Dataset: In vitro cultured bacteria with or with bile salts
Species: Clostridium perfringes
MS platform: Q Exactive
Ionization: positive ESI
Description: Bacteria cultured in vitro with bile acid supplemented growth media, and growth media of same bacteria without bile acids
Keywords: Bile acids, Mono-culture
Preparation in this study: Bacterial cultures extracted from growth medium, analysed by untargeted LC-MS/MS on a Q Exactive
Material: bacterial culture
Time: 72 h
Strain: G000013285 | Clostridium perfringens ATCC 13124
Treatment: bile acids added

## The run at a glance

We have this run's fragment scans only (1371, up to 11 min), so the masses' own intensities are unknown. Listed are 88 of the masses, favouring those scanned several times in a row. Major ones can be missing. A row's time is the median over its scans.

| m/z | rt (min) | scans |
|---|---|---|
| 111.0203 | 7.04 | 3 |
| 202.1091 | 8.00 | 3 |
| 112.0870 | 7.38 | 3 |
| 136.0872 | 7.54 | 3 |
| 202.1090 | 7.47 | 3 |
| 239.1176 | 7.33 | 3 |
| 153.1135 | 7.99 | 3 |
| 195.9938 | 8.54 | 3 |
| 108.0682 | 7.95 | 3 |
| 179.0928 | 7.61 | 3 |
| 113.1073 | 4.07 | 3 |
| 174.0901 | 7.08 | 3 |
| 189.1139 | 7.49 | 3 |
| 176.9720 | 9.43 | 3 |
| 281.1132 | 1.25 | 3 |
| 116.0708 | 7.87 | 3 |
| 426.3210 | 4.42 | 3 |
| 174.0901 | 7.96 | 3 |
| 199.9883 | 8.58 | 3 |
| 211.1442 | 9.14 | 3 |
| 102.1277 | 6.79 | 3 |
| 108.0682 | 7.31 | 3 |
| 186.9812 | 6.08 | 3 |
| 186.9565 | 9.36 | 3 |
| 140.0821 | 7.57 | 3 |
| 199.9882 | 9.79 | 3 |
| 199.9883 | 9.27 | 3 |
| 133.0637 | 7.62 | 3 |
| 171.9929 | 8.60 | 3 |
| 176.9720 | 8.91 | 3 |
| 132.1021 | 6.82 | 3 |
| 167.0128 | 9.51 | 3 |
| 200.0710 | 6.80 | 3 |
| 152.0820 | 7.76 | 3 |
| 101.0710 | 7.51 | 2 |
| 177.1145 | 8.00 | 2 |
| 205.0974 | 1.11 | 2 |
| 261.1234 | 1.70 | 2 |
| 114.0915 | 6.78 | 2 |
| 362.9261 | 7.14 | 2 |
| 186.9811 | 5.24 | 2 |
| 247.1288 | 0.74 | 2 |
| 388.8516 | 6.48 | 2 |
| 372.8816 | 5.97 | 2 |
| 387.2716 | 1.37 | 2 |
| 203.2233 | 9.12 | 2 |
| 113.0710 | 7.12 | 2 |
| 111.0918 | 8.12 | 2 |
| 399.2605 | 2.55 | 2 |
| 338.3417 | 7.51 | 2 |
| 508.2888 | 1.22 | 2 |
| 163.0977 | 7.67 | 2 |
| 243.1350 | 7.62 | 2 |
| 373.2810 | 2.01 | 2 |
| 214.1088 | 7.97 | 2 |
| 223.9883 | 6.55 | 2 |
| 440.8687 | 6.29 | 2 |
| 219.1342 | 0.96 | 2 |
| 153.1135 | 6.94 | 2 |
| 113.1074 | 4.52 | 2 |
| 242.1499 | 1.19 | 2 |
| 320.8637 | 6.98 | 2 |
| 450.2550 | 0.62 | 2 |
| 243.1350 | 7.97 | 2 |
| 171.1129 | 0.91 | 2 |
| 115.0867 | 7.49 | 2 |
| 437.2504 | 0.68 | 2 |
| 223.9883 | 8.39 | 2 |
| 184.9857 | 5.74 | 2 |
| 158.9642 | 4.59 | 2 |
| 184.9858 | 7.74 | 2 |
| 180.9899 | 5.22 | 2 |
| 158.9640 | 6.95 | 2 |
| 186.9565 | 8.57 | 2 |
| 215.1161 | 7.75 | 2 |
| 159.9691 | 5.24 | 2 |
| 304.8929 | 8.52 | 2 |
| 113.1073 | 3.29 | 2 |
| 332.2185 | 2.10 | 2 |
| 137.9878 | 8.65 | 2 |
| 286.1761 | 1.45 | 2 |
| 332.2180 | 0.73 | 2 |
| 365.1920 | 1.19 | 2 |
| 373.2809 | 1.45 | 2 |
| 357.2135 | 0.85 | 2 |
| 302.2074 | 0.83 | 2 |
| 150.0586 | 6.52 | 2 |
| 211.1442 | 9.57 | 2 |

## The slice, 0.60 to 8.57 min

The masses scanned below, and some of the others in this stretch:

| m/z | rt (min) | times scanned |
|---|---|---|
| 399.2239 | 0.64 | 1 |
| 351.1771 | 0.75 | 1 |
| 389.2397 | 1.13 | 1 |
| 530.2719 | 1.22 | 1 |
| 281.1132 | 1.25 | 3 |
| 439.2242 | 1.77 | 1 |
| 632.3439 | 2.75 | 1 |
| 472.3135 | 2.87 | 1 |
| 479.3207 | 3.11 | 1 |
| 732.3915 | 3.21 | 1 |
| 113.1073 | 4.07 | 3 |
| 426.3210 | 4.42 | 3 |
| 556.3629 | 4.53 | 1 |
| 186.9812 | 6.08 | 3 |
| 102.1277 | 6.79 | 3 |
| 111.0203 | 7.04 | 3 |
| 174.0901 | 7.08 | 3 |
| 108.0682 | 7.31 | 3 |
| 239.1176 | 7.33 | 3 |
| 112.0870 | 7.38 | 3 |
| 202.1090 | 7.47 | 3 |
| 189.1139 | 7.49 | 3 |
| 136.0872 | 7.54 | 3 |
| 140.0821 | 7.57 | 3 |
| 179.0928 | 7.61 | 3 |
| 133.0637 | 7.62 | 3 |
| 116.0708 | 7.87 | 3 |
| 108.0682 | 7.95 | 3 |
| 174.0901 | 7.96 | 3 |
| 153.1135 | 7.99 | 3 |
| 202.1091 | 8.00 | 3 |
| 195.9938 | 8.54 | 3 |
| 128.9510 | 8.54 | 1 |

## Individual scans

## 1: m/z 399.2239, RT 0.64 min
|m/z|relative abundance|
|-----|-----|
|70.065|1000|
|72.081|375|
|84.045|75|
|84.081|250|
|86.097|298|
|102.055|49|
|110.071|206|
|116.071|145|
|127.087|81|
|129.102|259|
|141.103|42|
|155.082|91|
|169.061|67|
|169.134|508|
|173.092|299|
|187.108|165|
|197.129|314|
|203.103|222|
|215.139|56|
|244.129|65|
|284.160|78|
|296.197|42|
Tentative composition C18H31N4O6+. This spectrum alone may not be enough to confirm it. Estimated probability 0.69.
Assigned peaks: 296.197 = C15H26N3O3+; 284.160 = C13H22N3O4+; 244.129 = C10H18N3O4+; 215.139 = C10H19N2O3+; 203.103 = C8H15N2O4+; 197.129 = C10H17N2O2+; 187.108 = C8H15N2O3+; 173.092 = C7H13N2O3+; 169.134 = C9H17N2O+; 169.061 = C7H9N2O3+; 155.082 = C7H11N2O2+; 141.103 = C7H13N2O+; 129.102 = C6H13N2O+; 127.087 = C6H11N2O+; 116.071 = C5H10NO2+; 110.071 = C5H8N3+; 102.055 = C4H8NO2+; 86.097 = C5H12N+; 84.081 = C5H10N+; 84.045 = C4H6NO+; 72.081 = C4H10N+; 70.065 = C4H8N+

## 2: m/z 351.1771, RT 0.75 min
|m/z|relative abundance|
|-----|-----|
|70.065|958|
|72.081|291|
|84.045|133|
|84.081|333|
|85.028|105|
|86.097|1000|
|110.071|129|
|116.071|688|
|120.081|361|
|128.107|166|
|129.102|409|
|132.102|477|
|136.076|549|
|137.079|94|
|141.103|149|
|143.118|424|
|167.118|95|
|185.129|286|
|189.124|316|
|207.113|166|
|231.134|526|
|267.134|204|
C14H27N2O8+; most likely C14H26N2O8 as [M+H]+. No structure assigned. This scan alone may not settle the call. Estimated probability 0.74.
Assigned peaks: 267.134 = C13H19N2O4+; 231.134 = C10H19N2O4+; 207.113 = C11H15N2O2+; 189.124 = C8H17N2O3+; 185.129 = C9H17N2O2+; 167.118 = C9H15N2O+; 143.118 = C7H15N2O+; 141.103 = C7H13N2O+; 136.076 = C8H10NO+; 132.102 = C6H14NO2+; 129.102 = C6H13N2O+; 128.107 = C7H14NO+; 120.081 = C8H10N+; 116.071 = C5H10NO2+; 86.097 = C5H12N+; 85.028 = C4H5O2+; 84.081 = C5H10N+; 84.045 = C4H6NO+; 72.081 = C4H10N+; 70.065 = C4H8N+

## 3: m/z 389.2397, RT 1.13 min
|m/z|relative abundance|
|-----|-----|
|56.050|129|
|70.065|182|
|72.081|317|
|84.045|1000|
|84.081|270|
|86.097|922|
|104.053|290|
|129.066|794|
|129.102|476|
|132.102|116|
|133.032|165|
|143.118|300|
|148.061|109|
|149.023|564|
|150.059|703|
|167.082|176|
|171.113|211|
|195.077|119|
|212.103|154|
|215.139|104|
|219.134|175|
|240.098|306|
C17H33N4O6+; most likely C17H32N4O6 as [M+H]+. No structure assigned. This scan alone may not settle the call. Estimated probability 0.90.
Assigned peaks: 219.134 = C9H19N2O4+; 215.139 = C10H19N2O3+; 212.103 = C9H14N3O3+; 195.077 = C9H11N2O3+; 171.113 = C8H15N2O2+; 167.082 = C8H11N2O2+; 149.023 = C8H5O3+; 148.061 = C5H10NO4+; 143.118 = C7H15N2O+; 132.102 = C6H14NO2+; 129.102 = C6H13N2O+; 129.066 = C5H9N2O2+; 86.097 = C5H12N+; 84.081 = C5H10N+; 84.045 = C4H6NO+; 72.081 = C4H10N+; 70.065 = C4H8N+; 56.050 = C3H6N+

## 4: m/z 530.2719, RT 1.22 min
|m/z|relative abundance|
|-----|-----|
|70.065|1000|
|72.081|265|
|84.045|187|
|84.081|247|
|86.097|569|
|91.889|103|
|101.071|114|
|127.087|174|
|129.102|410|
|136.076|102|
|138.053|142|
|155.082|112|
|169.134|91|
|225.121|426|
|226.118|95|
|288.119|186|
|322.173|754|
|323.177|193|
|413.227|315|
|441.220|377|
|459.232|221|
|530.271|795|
Tentative composition C23H37N7NaO6+. Another ion of the same compound would help confirm this. Estimated probability 0.71.
Assigned peaks: 530.271 = precursor; 459.232 = C20H32N6NaO5+; 413.227 = C19H30N6NaO3+; 226.118 = C10H16N3O3+; 225.121 = C9H18N2NaO3+; 169.134 = C9H17N2O+; 155.082 = C7H11N2O2+; 136.076 = C8H10NO+; 129.102 = C6H13N2O+; 127.087 = C6H11N2O+; 101.071 = C4H9N2O+; 86.097 = C5H12N+; 84.081 = C5H10N+; 84.045 = C4H6NO+; 72.081 = C4H10N+; 70.065 = C4H8N+

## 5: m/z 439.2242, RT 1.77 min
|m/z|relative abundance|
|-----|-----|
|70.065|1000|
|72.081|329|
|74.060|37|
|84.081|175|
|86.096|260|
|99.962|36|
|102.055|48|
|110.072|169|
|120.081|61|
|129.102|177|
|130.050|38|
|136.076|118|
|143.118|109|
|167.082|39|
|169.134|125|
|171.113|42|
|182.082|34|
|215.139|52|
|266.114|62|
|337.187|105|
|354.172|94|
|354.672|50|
Fragments with one fitting formula: 169.134 C9H17N2O+, 143.118 C7H15N2O+, 136.076 C8H10NO+, 129.102 C6H13N2O+, 120.081 C8H10N+, 110.072 C5H8N3+, 86.096 C5H12N+, 84.081 C5H10N+, 72.081 C4H10N+, 70.065 C4H8N+. Often a marker: 110.072 (histidine immonium), 86.096 (leucine or isoleucine immonium), 84.081 (lysine or pipecolate immonium); isomers are possible.

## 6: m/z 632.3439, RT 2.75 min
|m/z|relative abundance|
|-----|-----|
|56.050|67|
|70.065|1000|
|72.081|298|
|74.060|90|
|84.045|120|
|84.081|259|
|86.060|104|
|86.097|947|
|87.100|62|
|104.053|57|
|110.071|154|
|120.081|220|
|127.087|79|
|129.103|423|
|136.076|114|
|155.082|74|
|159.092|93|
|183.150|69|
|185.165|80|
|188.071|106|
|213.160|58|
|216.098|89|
Fragments with one fitting formula: 159.092 C10H11N2+, 155.082 C7H11N2O2+, 136.076 C8H10NO+, 129.103 C6H13N2O+, 127.087 C6H11N2O+, 120.081 C8H10N+, 110.071 C5H8N3+, 86.097 C5H12N+, 86.060 C4H8NO+, 84.081 C5H10N+, 84.045 C4H6NO+, 74.060 C3H8NO+, 72.081 C4H10N+, 70.065 C4H8N+, 56.050 C3H6N+. Often a marker: 120.081 (phenylalanine immonium), 110.071 (histidine immonium), 86.097 (leucine or isoleucine immonium); isomers are possible.

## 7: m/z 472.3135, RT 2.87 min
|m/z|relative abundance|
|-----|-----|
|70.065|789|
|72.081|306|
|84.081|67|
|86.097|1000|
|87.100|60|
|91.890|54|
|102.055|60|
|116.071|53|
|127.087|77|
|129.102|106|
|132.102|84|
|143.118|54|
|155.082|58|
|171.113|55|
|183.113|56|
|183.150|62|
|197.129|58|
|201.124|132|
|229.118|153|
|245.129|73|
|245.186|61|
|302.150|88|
Tentative composition C22H42N5O6+. Another ion of the same compound would help confirm this. Estimated probability 0.57.
Assigned peaks: 245.186 = C12H25N2O3+; 245.129 = C14H17N2O2+; 229.118 = C10H17N2O4+; 201.124 = C9H17N2O3+; 197.129 = C10H17N2O2+; 183.150 = C10H19N2O+; 183.113 = C9H15N2O2+; 171.113 = C8H15N2O2+; 155.082 = C7H11N2O2+; 143.118 = C7H15N2O+; 132.102 = C6H14NO2+; 129.102 = C6H13N2O+; 127.087 = C6H11N2O+; 116.071 = C5H10NO2+; 102.055 = C4H8NO2+; 86.097 = C5H12N+; 84.081 = C5H10N+; 72.081 = C4H10N+; 70.065 = C4H8N+

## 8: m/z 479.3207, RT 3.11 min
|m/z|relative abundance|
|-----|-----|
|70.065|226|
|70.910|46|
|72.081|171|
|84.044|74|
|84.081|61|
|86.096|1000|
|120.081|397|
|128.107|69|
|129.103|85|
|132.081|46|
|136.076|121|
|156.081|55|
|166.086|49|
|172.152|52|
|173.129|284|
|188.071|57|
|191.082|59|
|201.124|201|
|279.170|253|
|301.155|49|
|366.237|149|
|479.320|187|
Tentative composition C23H44N4NaO5+. Estimated probability 0.51.
Assigned peaks: 479.320 = precursor; 366.237 = C17H33N3NaO4+; 279.170 = C15H23N2O3+; 201.124 = C9H17N2O3+; 191.082 = C10H11N2O2+; 188.071 = C11H10NO2+; 173.129 = C8H17N2O2+; 166.086 = C9H12NO2+; 156.081 = C11H10N+; 136.076 = C8H10NO+; 132.081 = C9H10N+; 129.103 = C6H13N2O+; 128.107 = C7H14NO+; 120.081 = C8H10N+; 86.096 = C5H12N+; 84.081 = C5H10N+; 84.044 = C4H6NO+; 72.081 = C4H10N+; 70.065 = C4H8N+

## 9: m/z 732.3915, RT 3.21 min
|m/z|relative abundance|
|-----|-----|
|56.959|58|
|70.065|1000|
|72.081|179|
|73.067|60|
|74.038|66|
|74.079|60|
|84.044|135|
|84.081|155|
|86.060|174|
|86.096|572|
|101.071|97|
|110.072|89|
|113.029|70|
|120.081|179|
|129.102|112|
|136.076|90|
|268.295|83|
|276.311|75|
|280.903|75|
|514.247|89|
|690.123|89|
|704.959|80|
Fragments with one fitting formula: 136.076 C8H10NO+, 129.102 C6H13N2O+, 120.081 C8H10N+, 110.072 C5H8N3+, 101.071 C4H9N2O+, 86.096 C5H12N+, 86.060 C4H8NO+, 84.081 C5H10N+, 84.044 C4H6NO+, 72.081 C4H10N+, 70.065 C4H8N+. Often a marker: 120.081 (phenylalanine immonium), 86.096 (leucine or isoleucine immonium), 84.081 (lysine or pipecolate immonium); isomers are possible.

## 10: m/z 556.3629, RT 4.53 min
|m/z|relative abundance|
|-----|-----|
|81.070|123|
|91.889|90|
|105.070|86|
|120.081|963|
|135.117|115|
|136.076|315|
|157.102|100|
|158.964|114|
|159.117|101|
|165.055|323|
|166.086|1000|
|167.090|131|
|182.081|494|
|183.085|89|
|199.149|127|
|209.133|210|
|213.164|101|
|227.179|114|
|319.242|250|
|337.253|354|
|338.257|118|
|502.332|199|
C33H50NO6+; most likely C33H49NO6 as [M+H]+. No structure assigned. Estimated probability 0.96.
Assigned peaks: 502.332 = C33H44NO3+; 337.253 = C24H33O+; 319.242 = C24H31+; 227.179 = C17H23+; 213.164 = C16H21+; 209.133 = C16H17+; 199.149 = C15H19+; 182.081 = C9H12NO3+; 166.086 = C9H12NO2+; 165.055 = C9H9O3+; 159.117 = C12H15+; 157.102 = C12H13+; 136.076 = C8H10NO+; 135.117 = C10H15+; 120.081 = C8H10N+; 105.070 = C8H9+; 81.070 = C6H9+
Structure candidates for C33H49NO6 [M+H]+, most likely first: Phe-CA, CC(CCC(=O)NC(Cc1ccccc1)C(=O)O)C1CCC2C3C(O)CC4CC(O)CCC4(C)C3CC(O)C12C 0.26; Tyr-HDCA, CC(CCC(=O)NC(Cc1ccc(O)cc1)C(=O)O)C1CCC2C3CC(O)C4CC(O)CCC4(C)C3CCC12C (in silico) 0.12; none of these 0.62

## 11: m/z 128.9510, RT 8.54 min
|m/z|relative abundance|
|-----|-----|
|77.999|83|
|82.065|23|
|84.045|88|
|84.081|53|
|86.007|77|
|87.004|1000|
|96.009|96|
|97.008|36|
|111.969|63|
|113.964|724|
No confident match or formula.

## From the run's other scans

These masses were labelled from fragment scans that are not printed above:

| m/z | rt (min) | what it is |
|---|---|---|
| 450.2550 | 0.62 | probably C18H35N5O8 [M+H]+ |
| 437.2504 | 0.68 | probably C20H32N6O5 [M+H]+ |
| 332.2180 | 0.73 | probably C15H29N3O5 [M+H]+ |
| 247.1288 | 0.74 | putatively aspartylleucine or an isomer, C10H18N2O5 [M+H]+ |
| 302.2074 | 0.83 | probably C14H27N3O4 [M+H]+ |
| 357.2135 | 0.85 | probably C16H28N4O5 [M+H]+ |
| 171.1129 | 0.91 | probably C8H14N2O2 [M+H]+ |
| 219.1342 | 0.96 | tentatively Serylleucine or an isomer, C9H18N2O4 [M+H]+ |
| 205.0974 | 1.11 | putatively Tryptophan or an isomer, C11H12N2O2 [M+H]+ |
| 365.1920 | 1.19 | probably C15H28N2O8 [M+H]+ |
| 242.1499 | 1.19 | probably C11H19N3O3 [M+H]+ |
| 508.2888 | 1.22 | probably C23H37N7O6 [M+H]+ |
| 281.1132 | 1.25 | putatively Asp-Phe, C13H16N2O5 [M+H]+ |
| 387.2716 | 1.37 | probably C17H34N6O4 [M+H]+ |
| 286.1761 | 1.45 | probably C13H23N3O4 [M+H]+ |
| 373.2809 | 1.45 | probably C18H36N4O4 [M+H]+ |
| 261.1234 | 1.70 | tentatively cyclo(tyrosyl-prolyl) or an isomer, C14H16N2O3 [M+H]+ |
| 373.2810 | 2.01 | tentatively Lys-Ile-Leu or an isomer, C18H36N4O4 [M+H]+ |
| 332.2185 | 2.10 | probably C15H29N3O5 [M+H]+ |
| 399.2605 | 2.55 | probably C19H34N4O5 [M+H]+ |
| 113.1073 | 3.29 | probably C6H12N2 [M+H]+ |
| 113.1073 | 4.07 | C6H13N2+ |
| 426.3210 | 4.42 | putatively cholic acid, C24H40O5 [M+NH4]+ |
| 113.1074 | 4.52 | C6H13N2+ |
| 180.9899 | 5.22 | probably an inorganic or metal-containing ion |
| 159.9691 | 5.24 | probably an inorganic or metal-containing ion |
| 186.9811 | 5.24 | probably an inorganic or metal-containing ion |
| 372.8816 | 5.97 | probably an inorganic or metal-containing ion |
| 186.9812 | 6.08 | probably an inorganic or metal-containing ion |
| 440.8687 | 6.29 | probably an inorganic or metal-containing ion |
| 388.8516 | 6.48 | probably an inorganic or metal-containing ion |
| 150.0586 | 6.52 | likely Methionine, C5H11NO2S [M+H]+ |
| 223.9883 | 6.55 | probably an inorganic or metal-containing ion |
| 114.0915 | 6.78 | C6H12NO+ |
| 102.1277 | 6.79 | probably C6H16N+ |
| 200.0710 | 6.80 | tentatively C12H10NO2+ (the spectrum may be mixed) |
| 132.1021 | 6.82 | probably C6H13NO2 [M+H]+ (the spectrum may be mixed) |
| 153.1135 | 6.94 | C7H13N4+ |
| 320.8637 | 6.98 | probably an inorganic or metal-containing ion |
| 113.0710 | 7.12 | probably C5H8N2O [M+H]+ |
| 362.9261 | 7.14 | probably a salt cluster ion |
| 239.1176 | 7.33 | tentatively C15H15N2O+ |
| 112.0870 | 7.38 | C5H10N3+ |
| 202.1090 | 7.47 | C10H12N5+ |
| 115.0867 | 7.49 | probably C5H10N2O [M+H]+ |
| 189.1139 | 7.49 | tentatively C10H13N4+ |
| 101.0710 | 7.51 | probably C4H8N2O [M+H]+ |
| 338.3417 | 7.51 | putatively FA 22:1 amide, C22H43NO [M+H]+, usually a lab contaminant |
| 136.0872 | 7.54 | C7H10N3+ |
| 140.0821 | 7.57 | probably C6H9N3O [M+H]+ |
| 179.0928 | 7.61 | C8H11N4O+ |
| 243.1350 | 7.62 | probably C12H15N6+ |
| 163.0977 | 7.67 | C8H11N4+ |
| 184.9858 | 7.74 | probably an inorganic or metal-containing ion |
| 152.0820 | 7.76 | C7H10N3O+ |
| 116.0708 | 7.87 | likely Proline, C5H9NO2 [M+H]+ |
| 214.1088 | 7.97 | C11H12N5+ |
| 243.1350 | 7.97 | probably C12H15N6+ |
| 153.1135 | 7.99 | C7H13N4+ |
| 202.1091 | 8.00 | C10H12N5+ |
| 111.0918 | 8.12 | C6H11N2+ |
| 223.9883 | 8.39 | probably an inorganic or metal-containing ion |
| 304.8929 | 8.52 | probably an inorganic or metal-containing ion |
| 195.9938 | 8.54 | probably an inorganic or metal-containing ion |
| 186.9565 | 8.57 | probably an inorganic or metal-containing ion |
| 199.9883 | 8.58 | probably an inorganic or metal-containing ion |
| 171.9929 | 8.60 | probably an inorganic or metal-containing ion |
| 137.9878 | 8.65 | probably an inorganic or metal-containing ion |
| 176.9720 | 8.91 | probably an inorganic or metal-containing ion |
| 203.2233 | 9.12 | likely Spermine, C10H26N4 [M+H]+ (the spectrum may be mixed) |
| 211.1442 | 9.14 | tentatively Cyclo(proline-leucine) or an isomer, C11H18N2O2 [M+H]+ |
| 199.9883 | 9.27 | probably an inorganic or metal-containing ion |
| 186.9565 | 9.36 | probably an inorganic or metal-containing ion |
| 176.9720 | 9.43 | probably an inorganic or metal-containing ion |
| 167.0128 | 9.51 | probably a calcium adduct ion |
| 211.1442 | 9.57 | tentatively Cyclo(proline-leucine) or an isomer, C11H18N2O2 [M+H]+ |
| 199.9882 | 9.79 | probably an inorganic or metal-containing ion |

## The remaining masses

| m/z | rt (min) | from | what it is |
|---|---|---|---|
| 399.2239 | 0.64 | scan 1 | tentatively C18H31N4O6+ |
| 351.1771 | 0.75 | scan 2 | probably C14H26N2O8 [M+H]+ |
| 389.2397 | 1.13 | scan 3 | probably C17H32N4O6 [M+H]+ |
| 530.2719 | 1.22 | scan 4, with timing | probably [M+Na]+ of the molecule that gives 508.2888 (C23H37N7O6) |
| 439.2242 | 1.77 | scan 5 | not assigned |
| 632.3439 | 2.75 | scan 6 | not assigned |
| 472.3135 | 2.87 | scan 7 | tentatively C22H42N5O6+ |
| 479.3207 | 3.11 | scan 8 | tentatively C23H44N4NaO5+ |
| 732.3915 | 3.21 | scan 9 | not assigned |
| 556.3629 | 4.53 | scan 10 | probably C33H49NO6 [M+H]+ |
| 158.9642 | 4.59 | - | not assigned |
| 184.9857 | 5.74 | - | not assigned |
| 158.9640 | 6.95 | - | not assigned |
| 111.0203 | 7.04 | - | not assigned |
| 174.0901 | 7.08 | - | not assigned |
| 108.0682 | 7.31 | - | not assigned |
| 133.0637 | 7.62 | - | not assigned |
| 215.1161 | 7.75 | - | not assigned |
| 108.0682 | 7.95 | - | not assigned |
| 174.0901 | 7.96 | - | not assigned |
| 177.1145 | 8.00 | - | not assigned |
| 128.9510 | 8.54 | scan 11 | not assigned |

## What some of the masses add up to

- At 1.22 min, 2 masses probably come from one molecule, C23H37N7O6: 508.2888 [M+H]+ and 530.2719 [M+Na]+.